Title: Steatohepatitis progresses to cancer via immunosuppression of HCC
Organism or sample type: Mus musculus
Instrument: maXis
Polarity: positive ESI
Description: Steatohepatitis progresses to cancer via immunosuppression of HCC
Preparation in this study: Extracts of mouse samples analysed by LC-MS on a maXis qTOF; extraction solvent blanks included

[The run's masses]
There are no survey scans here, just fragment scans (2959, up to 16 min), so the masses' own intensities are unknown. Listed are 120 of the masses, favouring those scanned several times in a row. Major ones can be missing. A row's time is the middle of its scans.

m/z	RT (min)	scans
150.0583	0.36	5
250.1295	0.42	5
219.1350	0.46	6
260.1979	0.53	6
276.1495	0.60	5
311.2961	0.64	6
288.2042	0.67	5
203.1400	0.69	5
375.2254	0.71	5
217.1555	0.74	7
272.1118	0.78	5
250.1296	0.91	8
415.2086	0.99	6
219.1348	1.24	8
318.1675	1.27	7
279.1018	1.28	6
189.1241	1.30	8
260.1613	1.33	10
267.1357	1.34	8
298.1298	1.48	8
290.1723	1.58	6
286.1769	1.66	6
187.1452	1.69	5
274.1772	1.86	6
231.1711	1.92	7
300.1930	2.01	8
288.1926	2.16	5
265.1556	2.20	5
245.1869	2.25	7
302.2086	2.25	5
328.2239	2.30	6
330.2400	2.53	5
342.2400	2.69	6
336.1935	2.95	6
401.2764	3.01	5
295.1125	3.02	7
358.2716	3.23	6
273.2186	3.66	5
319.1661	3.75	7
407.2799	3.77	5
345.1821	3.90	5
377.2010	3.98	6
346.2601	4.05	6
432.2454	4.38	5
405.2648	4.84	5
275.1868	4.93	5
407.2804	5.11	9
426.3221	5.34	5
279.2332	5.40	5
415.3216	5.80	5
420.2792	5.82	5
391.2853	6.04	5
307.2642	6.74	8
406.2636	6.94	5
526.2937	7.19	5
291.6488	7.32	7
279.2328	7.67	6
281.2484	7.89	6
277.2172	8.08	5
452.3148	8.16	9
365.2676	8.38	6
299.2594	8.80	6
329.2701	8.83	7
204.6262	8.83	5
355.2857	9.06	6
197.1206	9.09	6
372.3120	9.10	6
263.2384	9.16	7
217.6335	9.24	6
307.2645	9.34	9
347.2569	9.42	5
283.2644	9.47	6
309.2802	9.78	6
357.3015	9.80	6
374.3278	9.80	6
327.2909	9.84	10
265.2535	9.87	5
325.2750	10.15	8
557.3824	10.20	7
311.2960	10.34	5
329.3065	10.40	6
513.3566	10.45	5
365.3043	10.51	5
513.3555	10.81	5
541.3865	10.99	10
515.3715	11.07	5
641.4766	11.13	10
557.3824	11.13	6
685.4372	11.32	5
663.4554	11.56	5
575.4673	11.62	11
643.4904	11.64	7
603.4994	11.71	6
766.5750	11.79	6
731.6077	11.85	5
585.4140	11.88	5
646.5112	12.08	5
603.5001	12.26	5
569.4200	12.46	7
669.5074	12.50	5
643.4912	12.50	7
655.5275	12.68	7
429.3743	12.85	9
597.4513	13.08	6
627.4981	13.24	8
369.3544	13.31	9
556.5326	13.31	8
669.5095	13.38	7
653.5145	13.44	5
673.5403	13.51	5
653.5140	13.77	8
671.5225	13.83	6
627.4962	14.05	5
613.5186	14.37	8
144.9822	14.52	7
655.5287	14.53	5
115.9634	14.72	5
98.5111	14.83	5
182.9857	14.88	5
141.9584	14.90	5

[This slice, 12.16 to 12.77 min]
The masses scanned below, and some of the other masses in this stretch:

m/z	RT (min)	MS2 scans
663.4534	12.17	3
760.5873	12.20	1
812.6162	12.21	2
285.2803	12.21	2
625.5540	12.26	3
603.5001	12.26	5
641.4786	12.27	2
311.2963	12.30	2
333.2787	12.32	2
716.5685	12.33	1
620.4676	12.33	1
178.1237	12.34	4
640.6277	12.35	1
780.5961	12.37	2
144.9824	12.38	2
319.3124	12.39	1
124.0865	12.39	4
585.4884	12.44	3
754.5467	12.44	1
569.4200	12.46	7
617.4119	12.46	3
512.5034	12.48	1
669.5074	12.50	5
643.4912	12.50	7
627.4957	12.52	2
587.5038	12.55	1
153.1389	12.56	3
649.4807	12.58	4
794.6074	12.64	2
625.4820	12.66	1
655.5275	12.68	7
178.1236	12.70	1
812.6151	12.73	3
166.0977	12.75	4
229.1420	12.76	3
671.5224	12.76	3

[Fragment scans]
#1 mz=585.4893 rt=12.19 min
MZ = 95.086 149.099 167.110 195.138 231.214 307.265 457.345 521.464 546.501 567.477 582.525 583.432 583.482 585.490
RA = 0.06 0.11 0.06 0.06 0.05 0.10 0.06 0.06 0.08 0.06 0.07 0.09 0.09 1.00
Best ion formula, uncertain: C38H65O4+. This scan alone may not settle the call.

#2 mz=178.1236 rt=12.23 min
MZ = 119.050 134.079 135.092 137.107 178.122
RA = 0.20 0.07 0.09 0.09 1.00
The ion is C11H16NO+. This scan alone may not settle the call.

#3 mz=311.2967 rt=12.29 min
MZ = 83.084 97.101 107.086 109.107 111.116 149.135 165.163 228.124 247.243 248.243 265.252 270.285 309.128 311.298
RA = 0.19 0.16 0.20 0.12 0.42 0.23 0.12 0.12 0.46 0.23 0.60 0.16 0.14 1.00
Losses from the precursor: C2H6O to 265.252. By mass alone: 111.116 C8H15+, 107.086 C8H11+, 97.101 C7H13+. No confident formula. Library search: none.

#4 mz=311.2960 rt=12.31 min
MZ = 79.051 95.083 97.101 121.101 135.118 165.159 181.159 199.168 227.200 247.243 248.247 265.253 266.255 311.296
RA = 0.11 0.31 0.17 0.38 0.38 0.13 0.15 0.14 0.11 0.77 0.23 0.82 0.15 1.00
Ion C20H39O2+, likely [M+H]+ of C20H38O2; structure open.

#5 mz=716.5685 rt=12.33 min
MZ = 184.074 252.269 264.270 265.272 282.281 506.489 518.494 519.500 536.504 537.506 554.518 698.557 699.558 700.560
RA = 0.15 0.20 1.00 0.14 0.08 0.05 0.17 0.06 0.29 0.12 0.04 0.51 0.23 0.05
The ion is C40H78NO9+. This scan alone may not settle the call.

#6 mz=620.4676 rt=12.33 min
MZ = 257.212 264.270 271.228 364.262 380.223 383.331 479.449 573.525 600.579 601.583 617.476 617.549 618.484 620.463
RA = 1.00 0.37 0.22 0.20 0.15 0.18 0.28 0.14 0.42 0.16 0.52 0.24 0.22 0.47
Best ion formula, uncertain: C33H67NO7P+.

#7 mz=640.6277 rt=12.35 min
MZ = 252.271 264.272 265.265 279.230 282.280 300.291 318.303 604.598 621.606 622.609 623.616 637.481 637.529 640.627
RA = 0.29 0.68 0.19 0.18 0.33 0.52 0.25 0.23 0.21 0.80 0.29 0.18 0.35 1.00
No confident formula. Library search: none.

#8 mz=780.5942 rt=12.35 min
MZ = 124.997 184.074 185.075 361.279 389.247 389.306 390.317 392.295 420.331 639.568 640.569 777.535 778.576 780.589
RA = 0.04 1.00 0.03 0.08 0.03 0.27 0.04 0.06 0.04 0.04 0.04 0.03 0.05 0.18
The ion is C45H83NO7P+. This scan alone may not settle the call.

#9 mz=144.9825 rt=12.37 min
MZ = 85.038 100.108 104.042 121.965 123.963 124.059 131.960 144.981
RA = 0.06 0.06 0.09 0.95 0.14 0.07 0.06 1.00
Reads as inorganic or metal-containing ion. Confidence 0.80.

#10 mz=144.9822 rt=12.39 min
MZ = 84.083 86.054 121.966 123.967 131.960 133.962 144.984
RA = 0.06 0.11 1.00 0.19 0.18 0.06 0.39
Reads as inorganic or metal-containing ion. Confidence 0.80.

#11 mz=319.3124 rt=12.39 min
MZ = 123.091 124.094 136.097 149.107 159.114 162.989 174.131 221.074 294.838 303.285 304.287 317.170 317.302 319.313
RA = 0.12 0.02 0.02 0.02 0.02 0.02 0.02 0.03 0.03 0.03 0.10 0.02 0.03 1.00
Ranked ion formulas (unconfirmed): C21H39N2+, score 0.15. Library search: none.

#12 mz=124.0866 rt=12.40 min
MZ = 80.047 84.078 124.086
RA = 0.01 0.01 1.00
Best ion formula, uncertain: C6H10N3+. This scan alone may not settle the call.

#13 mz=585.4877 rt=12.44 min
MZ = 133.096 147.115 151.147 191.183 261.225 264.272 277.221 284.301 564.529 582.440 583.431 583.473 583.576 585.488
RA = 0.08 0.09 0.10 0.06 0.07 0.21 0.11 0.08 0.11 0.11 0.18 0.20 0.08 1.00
Best ion formula, uncertain: C38H65O4+. This scan alone may not settle the call.

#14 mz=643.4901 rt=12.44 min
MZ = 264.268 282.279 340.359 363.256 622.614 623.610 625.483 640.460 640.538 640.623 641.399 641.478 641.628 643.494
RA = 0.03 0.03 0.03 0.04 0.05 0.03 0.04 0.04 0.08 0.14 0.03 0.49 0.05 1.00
No confident formula. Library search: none.

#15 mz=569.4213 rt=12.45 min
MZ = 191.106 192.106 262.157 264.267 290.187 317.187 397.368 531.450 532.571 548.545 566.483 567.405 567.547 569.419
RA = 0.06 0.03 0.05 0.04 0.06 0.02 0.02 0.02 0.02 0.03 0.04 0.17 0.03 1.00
Best ion formula, uncertain: C36H57O5+.

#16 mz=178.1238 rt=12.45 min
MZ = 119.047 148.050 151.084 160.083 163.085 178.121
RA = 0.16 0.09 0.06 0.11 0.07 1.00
Best ion formula, uncertain: C11H16NO+. This scan alone may not settle the call.

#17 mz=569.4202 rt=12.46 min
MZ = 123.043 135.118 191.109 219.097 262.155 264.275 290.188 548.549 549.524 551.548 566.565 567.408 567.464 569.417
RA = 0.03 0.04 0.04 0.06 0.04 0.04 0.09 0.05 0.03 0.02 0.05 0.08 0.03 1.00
No confident formula. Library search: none.

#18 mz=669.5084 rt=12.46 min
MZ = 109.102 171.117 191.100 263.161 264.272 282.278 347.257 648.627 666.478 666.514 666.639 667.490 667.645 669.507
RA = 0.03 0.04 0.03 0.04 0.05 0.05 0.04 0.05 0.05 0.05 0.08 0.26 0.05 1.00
By mass alone: 171.117 C13H15+, 109.102 C8H13+. No confident formula. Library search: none.

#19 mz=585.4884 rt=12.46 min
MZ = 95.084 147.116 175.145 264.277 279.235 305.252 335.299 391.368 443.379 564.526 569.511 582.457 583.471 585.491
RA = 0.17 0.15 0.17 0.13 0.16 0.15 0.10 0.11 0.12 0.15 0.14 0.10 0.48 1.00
By mass alone: 147.116 C11H15+. No confident formula. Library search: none.

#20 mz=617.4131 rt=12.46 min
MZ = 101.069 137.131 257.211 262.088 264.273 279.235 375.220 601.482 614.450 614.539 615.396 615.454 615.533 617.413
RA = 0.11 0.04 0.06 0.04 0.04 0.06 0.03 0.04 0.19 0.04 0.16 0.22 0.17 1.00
No confident formula. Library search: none.

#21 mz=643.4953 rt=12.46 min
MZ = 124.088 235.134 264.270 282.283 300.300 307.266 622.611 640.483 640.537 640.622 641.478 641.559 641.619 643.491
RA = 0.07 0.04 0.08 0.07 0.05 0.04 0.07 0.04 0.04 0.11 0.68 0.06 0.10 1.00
Best ion formula, uncertain: C40H67O6+.

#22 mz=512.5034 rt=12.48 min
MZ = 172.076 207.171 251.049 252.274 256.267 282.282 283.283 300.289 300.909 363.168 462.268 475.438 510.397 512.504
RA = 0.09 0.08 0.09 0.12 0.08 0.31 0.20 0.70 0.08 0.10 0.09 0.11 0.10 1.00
Best ion formula, uncertain: C32H66NO3+. This scan alone may not settle the call.

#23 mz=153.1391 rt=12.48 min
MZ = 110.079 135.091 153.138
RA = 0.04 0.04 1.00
The ion is C9H17N2+. This scan alone may not settle the call.

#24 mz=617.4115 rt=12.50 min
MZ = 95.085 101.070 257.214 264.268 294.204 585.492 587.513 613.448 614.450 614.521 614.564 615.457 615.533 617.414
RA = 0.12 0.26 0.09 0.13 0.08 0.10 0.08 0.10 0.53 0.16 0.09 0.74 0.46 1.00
By mass alone: 101.070 C4H9N2O+, 95.085 C7H11+. No confident formula. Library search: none.

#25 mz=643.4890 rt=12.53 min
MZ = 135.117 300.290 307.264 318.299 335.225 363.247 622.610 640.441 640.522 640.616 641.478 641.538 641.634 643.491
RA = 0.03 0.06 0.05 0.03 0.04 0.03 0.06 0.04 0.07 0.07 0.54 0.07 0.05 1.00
Best ion formula, uncertain: C38H68NaO6+. This scan alone may not settle the call.

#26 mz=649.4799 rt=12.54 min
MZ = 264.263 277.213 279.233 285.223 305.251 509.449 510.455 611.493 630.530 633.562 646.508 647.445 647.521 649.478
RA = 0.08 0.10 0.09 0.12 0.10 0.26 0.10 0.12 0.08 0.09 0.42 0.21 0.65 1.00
No confident formula. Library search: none.

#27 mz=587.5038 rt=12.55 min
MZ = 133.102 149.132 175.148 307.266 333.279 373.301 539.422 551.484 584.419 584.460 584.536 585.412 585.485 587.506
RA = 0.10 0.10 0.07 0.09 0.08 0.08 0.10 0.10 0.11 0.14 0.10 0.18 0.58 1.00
By mass alone: 149.132 C11H17+. No confident formula. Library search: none.

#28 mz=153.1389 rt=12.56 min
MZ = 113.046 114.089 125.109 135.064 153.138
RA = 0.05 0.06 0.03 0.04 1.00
Best ion formula, uncertain: C9H17N2+.

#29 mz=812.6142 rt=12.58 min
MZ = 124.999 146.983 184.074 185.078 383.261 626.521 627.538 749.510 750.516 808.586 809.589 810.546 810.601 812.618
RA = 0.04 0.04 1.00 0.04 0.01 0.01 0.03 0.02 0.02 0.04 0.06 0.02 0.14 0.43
Ion C46H87NO8P+, likely [M+H]+ of C46H86NO8P; structure open. Confidence 0.90. Class: Glycerophospholipids. This scan alone may not settle the call.
Peak assignments:
184.074 C5H15NO4P+
812.618 precursor

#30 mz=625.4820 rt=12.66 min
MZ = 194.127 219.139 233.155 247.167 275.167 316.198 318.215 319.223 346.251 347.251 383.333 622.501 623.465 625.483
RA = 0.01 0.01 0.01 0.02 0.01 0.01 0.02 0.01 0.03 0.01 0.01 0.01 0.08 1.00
Best ion formula, uncertain: C40H65O5+. This scan alone may not settle the call.

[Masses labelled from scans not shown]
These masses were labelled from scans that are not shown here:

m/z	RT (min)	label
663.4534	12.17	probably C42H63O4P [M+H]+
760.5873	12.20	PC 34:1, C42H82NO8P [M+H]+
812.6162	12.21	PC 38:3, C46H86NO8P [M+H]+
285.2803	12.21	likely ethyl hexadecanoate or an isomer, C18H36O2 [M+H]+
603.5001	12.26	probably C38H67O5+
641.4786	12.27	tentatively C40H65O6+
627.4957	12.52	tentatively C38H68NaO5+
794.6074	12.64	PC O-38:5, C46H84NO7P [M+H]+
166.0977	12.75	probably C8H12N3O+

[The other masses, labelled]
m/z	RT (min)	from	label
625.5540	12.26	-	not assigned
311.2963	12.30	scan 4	probably C20H38O2 [M+H]+
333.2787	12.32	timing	probably [M+Na]+ of the molecule that gives 311.2963 (C20H38O2)
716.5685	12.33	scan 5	probably C40H78NO9+
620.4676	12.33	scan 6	tentatively C33H67NO7P+
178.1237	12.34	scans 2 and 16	probably C11H16NO+
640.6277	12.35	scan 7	not assigned
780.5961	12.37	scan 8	probably C45H83NO7P+
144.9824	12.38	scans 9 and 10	probably an inorganic or metal-containing ion
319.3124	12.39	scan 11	not assigned
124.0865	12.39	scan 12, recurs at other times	tentatively C6H10N3+ (perhaps background, or a peak's tail)
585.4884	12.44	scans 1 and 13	tentatively C38H65O4+
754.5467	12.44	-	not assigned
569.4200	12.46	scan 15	tentatively C36H57O5+
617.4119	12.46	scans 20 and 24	not assigned
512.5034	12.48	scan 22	tentatively C32H66NO3+
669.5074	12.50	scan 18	not assigned
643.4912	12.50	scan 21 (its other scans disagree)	tentatively C40H67O6+
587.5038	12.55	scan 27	not assigned
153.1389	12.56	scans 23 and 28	probably C9H17N2+
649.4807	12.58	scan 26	not assigned
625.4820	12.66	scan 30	tentatively C40H65O5+
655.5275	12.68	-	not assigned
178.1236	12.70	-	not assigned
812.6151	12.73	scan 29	probably C46H86NO8P [M+H]+
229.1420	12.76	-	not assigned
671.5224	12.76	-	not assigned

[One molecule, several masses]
- At 12.30 min, 2 masses probably come from one molecule, C20H38O2: 311.2963 [M+H]+ and 333.2787 [M+Na]+.